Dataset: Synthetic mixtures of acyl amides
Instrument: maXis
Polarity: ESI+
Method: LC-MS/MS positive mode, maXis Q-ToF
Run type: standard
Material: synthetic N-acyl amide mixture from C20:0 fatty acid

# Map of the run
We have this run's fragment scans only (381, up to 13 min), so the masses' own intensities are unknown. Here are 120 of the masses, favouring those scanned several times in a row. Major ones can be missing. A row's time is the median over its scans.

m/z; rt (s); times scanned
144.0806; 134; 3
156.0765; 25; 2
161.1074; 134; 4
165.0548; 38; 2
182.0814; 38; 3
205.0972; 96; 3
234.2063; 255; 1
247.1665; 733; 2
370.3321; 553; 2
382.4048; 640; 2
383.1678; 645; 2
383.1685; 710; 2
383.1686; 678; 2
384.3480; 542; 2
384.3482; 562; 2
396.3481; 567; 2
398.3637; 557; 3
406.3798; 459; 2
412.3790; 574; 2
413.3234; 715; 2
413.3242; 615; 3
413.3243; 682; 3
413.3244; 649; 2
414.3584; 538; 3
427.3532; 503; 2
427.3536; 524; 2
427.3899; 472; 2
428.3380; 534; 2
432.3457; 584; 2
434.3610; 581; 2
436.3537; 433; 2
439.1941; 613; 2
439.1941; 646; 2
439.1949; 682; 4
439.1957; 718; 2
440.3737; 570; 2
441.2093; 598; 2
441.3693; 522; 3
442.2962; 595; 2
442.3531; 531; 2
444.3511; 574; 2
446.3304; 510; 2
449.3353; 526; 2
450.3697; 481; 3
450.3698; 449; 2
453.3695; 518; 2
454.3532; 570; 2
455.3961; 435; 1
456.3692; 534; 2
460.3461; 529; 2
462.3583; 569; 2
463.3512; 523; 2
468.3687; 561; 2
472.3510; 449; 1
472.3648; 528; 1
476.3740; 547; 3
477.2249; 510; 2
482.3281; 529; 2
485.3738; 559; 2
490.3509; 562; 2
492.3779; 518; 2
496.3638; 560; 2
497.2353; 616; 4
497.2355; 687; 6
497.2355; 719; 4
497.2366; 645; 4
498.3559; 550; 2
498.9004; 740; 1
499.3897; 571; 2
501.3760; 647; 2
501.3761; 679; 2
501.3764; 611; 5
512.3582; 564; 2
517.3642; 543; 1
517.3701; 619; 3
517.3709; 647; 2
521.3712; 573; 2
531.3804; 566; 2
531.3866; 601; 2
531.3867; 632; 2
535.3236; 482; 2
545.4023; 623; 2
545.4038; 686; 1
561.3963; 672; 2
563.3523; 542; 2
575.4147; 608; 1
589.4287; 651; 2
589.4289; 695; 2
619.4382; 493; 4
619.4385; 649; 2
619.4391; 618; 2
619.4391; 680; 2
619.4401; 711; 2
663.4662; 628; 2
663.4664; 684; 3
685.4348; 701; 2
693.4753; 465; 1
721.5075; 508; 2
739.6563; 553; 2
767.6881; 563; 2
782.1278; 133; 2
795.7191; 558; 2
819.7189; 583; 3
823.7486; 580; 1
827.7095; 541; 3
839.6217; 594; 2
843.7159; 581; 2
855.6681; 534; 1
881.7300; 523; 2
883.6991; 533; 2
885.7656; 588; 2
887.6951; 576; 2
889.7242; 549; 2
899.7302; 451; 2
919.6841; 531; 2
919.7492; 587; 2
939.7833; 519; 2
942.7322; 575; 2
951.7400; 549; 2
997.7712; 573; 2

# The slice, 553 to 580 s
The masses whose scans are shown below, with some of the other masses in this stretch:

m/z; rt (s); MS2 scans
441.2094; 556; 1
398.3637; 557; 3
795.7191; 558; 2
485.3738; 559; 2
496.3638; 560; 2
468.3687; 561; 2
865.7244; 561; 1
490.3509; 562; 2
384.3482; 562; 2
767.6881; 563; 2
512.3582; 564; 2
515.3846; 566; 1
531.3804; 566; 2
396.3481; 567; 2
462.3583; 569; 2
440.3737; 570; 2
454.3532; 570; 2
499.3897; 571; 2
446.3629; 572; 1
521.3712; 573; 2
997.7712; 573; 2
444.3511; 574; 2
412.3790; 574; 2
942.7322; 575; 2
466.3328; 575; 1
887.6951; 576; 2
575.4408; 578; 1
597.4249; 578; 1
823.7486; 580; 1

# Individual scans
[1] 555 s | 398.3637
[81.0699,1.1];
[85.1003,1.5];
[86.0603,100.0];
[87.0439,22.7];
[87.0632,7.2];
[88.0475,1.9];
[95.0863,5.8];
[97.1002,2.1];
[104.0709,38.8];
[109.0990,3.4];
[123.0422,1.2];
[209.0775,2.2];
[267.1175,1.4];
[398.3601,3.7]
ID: Composition C24H48NO3+; not identified further. Likely class: Fatty Acyls.
Assigned peaks:
86.0603 C4H8NO+
87.0439 C4H7O2+
95.0863 C7H11+
104.0709 C4H10NO2+
398.3601 precursor

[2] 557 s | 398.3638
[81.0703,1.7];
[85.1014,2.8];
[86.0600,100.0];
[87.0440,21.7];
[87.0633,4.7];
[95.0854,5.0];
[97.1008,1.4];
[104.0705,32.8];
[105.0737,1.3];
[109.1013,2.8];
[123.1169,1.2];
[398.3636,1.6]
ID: Composition C24H48NO3+; not identified further. Likely class: Fatty Acyls.
Assigned peaks:
86.0600 C4H8NO+
87.0440 C4H7O2+
95.0854 C7H11+
104.0705 C4H10NO2+
398.3636 precursor

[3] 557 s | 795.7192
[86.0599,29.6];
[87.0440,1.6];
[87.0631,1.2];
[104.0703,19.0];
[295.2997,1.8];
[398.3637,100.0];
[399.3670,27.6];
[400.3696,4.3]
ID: Composition C48H95N2O6+; not identified further. A better scan would help confirm this.
Assigned peaks:
86.0599 C4H8NO+
104.0703 C4H10NO2+
398.3637 C27H46N2+•

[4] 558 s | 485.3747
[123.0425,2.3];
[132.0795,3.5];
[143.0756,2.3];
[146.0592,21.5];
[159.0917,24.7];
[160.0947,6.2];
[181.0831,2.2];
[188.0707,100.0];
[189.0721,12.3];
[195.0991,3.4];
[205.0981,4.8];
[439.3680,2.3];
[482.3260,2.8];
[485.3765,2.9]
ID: Level 2: C30H48N2O3 | [M+H]+ | CCCCCCCCCCCCCCCCCCC(=O)NC(Cc1c[nH]c2ccccc12)C(=O)O Chain, branch and double-bond positions are not determined.
Assigned peaks:
146.0592 C9H8NO+
159.0917 C10H11N2+
188.0707 C11H10NO2+
439.3680 C29H47N2O+ loss of CH2O2
485.3765 precursor

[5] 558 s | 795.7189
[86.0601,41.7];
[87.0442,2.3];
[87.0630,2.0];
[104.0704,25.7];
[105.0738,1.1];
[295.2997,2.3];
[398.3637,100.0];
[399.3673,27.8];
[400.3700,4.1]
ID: Composition C48H95N2O6+; not identified further. A better scan would help confirm this.
Assigned peaks:
86.0601 C4H8NO+
104.0704 C4H10NO2+
398.3637 C27H46N2+•

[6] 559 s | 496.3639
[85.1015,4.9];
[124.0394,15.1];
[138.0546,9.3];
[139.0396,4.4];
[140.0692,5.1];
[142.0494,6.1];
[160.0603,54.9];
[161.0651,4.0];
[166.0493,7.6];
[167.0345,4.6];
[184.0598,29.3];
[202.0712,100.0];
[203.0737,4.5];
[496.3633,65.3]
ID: Small ions: 160.0603 C6H10NO4+, 142.0494 C6H8NO3+, 138.0546 C7H8NO2+, 124.0394 C6H6NO2+. No formula scored well. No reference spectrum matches.

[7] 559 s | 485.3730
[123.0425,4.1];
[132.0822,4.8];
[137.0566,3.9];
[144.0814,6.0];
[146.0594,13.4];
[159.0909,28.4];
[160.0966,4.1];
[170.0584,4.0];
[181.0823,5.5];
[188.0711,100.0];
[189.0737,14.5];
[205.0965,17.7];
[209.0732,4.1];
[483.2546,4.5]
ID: C30H48N2O3, [M+H]+, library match (level 2). SMILES CCCCCCCCCCCCCCCCCCC(=O)NC(Cc1c[nH]c2ccccc12)C(=O)O Chain isomers are possible.
Assigned peaks:
144.0814 C10H10N+
146.0594 C9H8NO+
159.0909 C10H11N2+
188.0711 C11H10NO2+
205.0965 C11H13N2O2+

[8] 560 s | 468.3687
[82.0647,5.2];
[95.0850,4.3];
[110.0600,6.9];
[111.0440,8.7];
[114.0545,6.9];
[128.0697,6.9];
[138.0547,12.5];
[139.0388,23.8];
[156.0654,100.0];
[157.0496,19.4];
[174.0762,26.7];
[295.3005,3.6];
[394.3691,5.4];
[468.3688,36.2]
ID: Tentative composition C27H50NO5+. A better scan would help confirm this.
Assigned peaks:
82.0647 C5H8N+
95.0850 C7H11+
110.0600 C6H8NO+
111.0440 C6H7O2+
114.0545 C5H8NO2+
128.0697 C6H10NO2+
138.0547 C7H8NO2+
139.0388 C7H7O3+
156.0654 C7H10NO3+
157.0496 C7H9O4+
174.0762 C7H12NO4+
468.3688 precursor

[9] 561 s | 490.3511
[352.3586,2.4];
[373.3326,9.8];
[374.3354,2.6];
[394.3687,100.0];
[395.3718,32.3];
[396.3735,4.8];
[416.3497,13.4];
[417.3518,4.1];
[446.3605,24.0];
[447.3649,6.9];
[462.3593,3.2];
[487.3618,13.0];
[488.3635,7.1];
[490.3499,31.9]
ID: Tentative composition C27H49NNaO5+. Another ion of the same compound would help confirm this.

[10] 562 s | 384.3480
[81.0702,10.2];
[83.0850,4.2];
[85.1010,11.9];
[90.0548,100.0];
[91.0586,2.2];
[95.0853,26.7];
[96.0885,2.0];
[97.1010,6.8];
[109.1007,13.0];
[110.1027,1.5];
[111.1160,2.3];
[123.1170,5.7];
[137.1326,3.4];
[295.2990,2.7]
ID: Composition C23H46NO3+; not identified further. Likely class: Carboxylic acids and derivatives.
Assigned peaks:
81.0702 C6H9+
83.0850 C6H11+
85.1010 C6H13+
90.0548 C3H8NO2+
95.0853 C7H11+
97.1010 C7H13+
109.1007 C8H13+
123.1170 C9H15+

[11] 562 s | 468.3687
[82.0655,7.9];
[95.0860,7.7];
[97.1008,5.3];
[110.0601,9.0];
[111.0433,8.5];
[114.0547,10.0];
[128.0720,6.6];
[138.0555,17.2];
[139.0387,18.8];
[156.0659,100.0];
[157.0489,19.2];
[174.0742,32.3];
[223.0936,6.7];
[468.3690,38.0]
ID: C27H50NO5+; most likely C27H49NO5 as [M+H]+. No structure assigned. Likely class: Carboxylic acids and derivatives. A better scan would help confirm this.
Assigned peaks:
82.0655 C5H8N+
95.0860 C7H11+
97.1008 C7H13+
110.0601 C6H8NO+
111.0433 C6H7O2+
114.0547 C5H8NO2+
138.0555 C7H8NO2+
139.0387 C7H7O3+
156.0659 C7H10NO3+
157.0489 C7H9O4+
468.3690 precursor

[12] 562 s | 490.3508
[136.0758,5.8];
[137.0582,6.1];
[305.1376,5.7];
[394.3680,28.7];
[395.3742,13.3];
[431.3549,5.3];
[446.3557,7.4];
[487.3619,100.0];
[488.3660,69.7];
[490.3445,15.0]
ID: Appears at about the same time as scan 11, and the two masses fit one molecule, C27H49NO5, as [M+H]+ there and [M+Na]+ here. The ion is then C27H49NNaO5+.

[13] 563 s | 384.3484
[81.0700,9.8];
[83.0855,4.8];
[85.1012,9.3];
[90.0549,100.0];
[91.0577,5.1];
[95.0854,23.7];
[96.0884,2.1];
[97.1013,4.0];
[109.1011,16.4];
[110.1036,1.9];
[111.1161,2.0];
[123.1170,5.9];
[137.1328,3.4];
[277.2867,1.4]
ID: Composition C23H46NO3+; not identified further. Likely class: Carboxylic acids and derivatives.
Assigned peaks:
81.0700 C6H9+
83.0855 C6H11+
85.1012 C6H13+
90.0549 C3H8NO2+
95.0854 C7H11+
109.1011 C8H13+
123.1170 C9H15+

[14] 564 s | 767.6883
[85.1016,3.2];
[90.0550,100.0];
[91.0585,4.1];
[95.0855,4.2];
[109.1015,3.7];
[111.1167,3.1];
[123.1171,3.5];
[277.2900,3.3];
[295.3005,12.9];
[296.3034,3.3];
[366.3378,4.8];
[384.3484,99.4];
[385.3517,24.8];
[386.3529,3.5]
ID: Tentative composition C46H91N2O6+. A better scan would help confirm this.
Assigned peaks:
90.0550 C3H8NO2+
95.0855 C7H11+
384.3484 C26H44N2+•

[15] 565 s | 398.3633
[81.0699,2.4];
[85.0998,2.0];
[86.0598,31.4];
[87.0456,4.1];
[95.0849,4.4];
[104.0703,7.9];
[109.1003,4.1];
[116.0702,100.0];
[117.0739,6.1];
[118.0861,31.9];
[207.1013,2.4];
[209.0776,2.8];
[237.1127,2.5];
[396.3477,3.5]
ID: Level 3: related to the [M+H]+ ion of Val-C17:0, CCCCCCCCCCCCCCCCC(=O)NC(C(=O)O)C(C)C, with +C2H4 (+28.0313 Da). So [M+H]+ of C24H47NO3. Probably C2H4 more (chain two carbons longer, or two methyls); the site is not known. The scaffold is a hypothesis.
Assigned peaks:
81.0699 C6H9+
95.0849 C7H11+
109.1003 C8H13+
116.0702 C5H10NO2+
118.0861 C5H12NO2+

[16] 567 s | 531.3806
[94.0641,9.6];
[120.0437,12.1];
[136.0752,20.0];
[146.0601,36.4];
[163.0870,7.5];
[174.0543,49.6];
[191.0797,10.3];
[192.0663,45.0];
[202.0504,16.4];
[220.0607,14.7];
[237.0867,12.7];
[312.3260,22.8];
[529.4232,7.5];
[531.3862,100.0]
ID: Small ions: 136.0752 C8H10NO+, 120.0437 C7H6NO+. Possible markers: 136.0752 (tyrosine immonium). No formula scored well. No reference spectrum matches.

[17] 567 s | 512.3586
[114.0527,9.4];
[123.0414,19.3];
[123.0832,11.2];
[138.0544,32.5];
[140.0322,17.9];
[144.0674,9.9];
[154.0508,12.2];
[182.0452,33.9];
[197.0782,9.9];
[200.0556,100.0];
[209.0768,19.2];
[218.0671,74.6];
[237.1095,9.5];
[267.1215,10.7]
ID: Small ions: 138.0544 C7H8NO2+. No formula scored well. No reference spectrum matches.

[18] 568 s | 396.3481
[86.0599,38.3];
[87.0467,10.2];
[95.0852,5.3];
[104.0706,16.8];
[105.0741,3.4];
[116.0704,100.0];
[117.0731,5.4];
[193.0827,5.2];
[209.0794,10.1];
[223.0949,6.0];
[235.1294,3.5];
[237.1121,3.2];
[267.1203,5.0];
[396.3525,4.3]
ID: Composition C24H46NO3+; not identified further. A better scan would help confirm this.
Assigned peaks:
86.0599 C4H8NO+
95.0852 C7H11+
104.0706 C4H10NO2+
116.0704 C5H10NO2+

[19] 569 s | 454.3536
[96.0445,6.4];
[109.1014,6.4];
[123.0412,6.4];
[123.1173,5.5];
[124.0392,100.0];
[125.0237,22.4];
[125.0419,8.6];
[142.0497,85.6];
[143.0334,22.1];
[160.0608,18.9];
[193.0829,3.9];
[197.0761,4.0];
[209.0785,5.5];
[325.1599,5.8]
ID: Composition C26H48NO5+; not identified further.
Assigned peaks:
96.0445 C5H6NO+
109.1014 C8H13+
123.1173 C9H15+
124.0392 C6H6NO2+
125.0237 C6H5O3+
142.0497 C6H8NO3+
143.0334 C6H7O4+
160.0608 C6H10NO4+

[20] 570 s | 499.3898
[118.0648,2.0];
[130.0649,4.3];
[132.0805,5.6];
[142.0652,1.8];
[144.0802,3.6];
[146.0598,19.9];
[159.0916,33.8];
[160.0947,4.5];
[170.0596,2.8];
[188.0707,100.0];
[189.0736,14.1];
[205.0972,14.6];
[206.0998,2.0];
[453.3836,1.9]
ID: [M+H]+ of C31H50N2O3; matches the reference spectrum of c1cccc2c(CC(NC(=O)CCCCCCCCCCCCCCCCCCC)C(=O)O)c[nH]c12. Branching and double-bond position are not determined by this spectrum.
Assigned peaks:
118.0648 C8H8N+
130.0649 C9H8N+
132.0805 C9H10N+
142.0652 C10H8N+
144.0802 C10H10N+
146.0598 C9H8NO+
159.0916 C10H11N2+
170.0596 C11H8NO+
188.0707 C11H10NO2+
205.0972 C11H13N2O2+
453.3836 C30H49N2O+ loss of CH2O2

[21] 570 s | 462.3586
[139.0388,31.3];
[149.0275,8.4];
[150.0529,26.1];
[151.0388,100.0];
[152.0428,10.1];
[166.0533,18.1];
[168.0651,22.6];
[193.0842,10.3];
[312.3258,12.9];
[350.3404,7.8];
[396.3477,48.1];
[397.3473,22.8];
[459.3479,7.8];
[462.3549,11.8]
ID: Small ions: 168.0651 C8H10NO3+, 139.0388 C7H7O3+. No formula scored well. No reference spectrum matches.

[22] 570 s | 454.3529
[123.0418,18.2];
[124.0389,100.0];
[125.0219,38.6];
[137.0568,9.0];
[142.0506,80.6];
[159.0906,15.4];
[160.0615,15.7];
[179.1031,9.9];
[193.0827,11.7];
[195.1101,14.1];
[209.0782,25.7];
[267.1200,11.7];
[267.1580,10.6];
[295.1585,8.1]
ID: Composition C26H48NO5+; not identified further.
Assigned peaks:
124.0389 C6H6NO2+
142.0506 C6H8NO3+
267.1580 C15H23O4+

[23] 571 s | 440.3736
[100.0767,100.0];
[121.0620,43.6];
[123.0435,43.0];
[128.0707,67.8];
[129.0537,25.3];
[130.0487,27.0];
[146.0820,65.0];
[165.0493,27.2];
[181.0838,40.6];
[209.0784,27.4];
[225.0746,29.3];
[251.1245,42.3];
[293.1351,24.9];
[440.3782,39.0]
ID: Tentative composition C26H50NO4+.

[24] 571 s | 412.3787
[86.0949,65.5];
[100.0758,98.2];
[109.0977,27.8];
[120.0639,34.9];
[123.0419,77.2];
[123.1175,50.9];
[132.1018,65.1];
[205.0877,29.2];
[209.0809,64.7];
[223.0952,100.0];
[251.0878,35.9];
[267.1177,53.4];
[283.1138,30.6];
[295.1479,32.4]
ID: Composition C25H50NO3+; not identified further. A better scan would help confirm this. Much of the strong signal is not assigned to this ion.

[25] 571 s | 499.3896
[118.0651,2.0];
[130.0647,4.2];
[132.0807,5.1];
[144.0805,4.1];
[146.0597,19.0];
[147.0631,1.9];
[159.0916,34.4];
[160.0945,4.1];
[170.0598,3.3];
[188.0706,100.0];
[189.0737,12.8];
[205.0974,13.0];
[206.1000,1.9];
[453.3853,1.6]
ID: C31H50N2O3, [M+H]+, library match (level 2). SMILES CCCCCCCCCCCCCCCCCCCC(=O)NC(Cc1c[nH]c2ccccc12)C(=O)O Chain, branch and double-bond positions are not determined.
Assigned peaks:
118.0651 C8H8N+
130.0647 C9H8N+
132.0807 C9H10N+
144.0805 C10H10N+
146.0597 C9H8NO+
159.0916 C10H11N2+
170.0598 C11H8NO+
188.0706 C11H10NO2+
205.0974 C11H13N2O2+

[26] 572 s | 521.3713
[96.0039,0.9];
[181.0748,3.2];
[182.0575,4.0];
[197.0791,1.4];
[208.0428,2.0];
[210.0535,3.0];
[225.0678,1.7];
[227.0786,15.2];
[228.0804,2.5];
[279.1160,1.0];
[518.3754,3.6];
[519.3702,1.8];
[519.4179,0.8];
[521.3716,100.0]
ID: Appears at about the same time as scan 20, and the two masses fit one molecule, C31H50N2O3, as [M+H]+ there and [M+Na]+ here. That would make the ion C31H50N2NaO3+.
Assigned peaks:
181.0748 C12H9N2+
182.0575 C10H9NNaO+
227.0786 C11H12N2NaO2+
521.3716 precursor

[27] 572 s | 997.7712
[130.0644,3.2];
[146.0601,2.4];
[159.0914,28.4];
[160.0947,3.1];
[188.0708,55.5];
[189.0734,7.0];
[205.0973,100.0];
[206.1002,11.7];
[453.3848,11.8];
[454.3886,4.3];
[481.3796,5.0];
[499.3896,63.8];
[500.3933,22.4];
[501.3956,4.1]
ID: Comes out with scan 20, and together they fit one molecule, C31H50N2O3, as [M+H]+ there and [2M+H]+ here. The ion is then C62H101N4O6+.
Assigned peaks:
159.0914 C10H11N2+
188.0708 C11H10NO2+
205.0973 C11H13N2O2+
481.3796 C31H49N2O2+
499.3896 C31H51N2O3+

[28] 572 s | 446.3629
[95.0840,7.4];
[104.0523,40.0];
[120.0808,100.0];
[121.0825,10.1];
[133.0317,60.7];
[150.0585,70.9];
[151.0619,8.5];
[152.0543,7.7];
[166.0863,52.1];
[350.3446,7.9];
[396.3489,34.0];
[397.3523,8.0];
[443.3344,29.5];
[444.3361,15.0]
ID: C28H48NO3+; most likely C28H47NO3 as [M+H]+. No structure assigned. Much of the strong signal is not assigned to this ion.

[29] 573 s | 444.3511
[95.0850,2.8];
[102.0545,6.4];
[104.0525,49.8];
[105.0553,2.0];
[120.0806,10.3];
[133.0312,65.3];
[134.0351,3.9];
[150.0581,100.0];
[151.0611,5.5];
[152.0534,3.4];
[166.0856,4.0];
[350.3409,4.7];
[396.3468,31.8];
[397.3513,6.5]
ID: Level 2: C25H49NO3S | [M+H]+ | CCCCCCCCCCCCCCCCCCCC(=O)NC(CCSC)C(=O)O Chain, branch and double-bond positions are not determined.
Assigned peaks:
95.0850 C7H11+
102.0545 C4H8NO2+
104.0525 C4H10NS+
133.0312 C5H9O2S+
150.0581 C5H12NO2S+
152.0534 C8H10NS+
350.3409 C23H44NO+ loss of C2H6O2S
396.3468 C24H46NO3+ loss of CH4S

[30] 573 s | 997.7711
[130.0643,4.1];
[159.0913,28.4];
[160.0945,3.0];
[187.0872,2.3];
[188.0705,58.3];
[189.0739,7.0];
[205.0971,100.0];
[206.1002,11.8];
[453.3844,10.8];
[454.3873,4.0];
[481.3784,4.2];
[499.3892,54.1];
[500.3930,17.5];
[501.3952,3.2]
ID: Comes out with scan 20, and the two masses fit one molecule, C31H50N2O3, as [M+H]+ there and [2M+H]+ here. That would make the ion C62H101N4O6+.
Assigned peaks:
130.0643 C9H8N+
159.0913 C10H11N2+
188.0705 C11H10NO2+
205.0971 C11H13N2O2+
453.3844 C30H49N2O+
481.3784 C31H49N2O2+
499.3892 C31H51N2O3+

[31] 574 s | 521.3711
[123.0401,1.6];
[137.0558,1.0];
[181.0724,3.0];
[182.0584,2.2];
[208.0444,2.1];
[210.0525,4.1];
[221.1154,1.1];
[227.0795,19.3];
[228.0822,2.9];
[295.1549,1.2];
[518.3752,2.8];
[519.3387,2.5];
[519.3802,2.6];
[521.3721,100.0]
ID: Comes out with scan 20, and together they fit one molecule, C31H50N2O3, as [M+H]+ there and [M+Na]+ here. The ion is then C31H50N2NaO3+.
Assigned peaks:
181.0724 C10H10N2Na+
210.0525 C11H9NNaO2+
221.1154 C11H18NaO3+
227.0795 C11H12N2NaO2+
521.3721 precursor

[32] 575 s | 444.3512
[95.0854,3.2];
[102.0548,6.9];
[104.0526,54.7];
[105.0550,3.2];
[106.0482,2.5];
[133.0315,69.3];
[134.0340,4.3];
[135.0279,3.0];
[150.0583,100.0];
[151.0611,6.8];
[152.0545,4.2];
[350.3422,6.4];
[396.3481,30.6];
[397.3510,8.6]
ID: [M+H]+ of C25H49NO3S; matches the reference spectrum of CCCCCCCCCCCCCCCCCCCC(=O)NC(CCSC)C(=O)O. Chain isomers are possible.
Assigned peaks:
95.0854 C7H11+
102.0548 C4H8NO2+
104.0526 C4H10NS+
133.0315 C5H9O2S+
150.0583 C5H12NO2S+
350.3422 C23H44NO+ loss of C2H6O2S

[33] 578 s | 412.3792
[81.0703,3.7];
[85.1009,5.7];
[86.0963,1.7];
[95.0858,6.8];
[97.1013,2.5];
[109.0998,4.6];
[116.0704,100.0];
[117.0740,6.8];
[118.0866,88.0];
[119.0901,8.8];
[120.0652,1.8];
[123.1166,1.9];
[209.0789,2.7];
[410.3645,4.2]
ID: Composition C25H50NO3+; not identified further. Likely class: Carboxylic acids and derivatives.
Assigned peaks:
85.1009 C6H13+
95.0858 C7H11+
116.0704 C5H10NO2+
118.0866 C5H12NO2+

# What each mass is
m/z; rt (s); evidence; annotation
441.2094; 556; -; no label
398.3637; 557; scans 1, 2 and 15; probably C24H47NO3 [M+H]+
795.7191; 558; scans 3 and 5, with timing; probably [2M+H]+ of the molecule that gives 398.3637 (C24H47NO3)
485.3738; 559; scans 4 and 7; putatively CCCCCCCCCCCCCCCCCCC(=O)NC(Cc1c[nH]c2ccccc12)C(=O)O or an isomer, C30H48N2O3 [M+H]+
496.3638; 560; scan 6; no label
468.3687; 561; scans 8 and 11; probably C27H49NO5 [M+H]+
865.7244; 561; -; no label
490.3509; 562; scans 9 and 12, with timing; probably [M+Na]+ of the molecule that gives 468.3687 (C27H49NO5)
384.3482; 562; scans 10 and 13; C23H46NO3+
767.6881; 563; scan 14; tentatively C46H91N2O6+
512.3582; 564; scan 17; no label
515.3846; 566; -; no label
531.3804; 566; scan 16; no label
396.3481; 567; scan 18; probably C24H46NO3+
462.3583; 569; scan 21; no label
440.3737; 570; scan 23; tentatively C26H50NO4+
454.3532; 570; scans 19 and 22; C26H48NO5+
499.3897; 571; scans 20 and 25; putatively CCCCCCCCCCCCCCCCCCCC(=O)NC(Cc1c[nH]c2ccccc12)C(=O)O or an isomer, C31H50N2O3 [M+H]+
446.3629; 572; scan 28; probably C28H47NO3 [M+H]+ (the spectrum may be mixed)
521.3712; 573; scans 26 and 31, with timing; probably [M+Na]+ of the molecule that gives 499.3897 (C31H50N2O3)
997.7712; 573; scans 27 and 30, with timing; probably [2M+H]+ of the molecule that gives 499.3897 (C31H50N2O3)
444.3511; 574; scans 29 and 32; putatively CCCCCCCCCCCCCCCCCCCC(=O)NC(CCSC)C(=O)O or an isomer, C25H49NO3S [M+H]+
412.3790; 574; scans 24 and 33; probably C25H50NO3+ (the spectrum may be mixed)
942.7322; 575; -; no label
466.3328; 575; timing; probably [M+Na]+ of the molecule that gives 444.3511 (putatively CCCCCCCCCCCCCCCCCCCC(=O)NC(CCSC)C(=O)O or an isomer)
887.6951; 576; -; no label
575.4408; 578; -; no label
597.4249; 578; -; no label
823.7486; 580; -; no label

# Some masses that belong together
- At 557 s, 2 masses probably come from one molecule, C24H47NO3: 398.3637 [M+H]+ and 795.7191 [2M+H]+.
- At 561 s, 2 masses probably come from one molecule, C27H49NO5: 468.3687 [M+H]+ and 490.3509 [M+Na]+.
- At 571 s, 3 masses probably come from one molecule, putatively CCCCCCCCCCCCCCCCCCCC(=O)NC(Cc1c[nH]c2ccccc12)C(=O)O or an isomer (C31H50N2O3): 499.3897 [M+H]+, 521.3712 [M+Na]+ and 997.7712 [2M+H]+.
- At 574 s, 2 masses probably come from one molecule, putatively CCCCCCCCCCCCCCCCCCCC(=O)NC(CCSC)C(=O)O or an isomer (C25H49NO3S): 444.3511 [M+H]+ and 466.3328 [M+Na]+.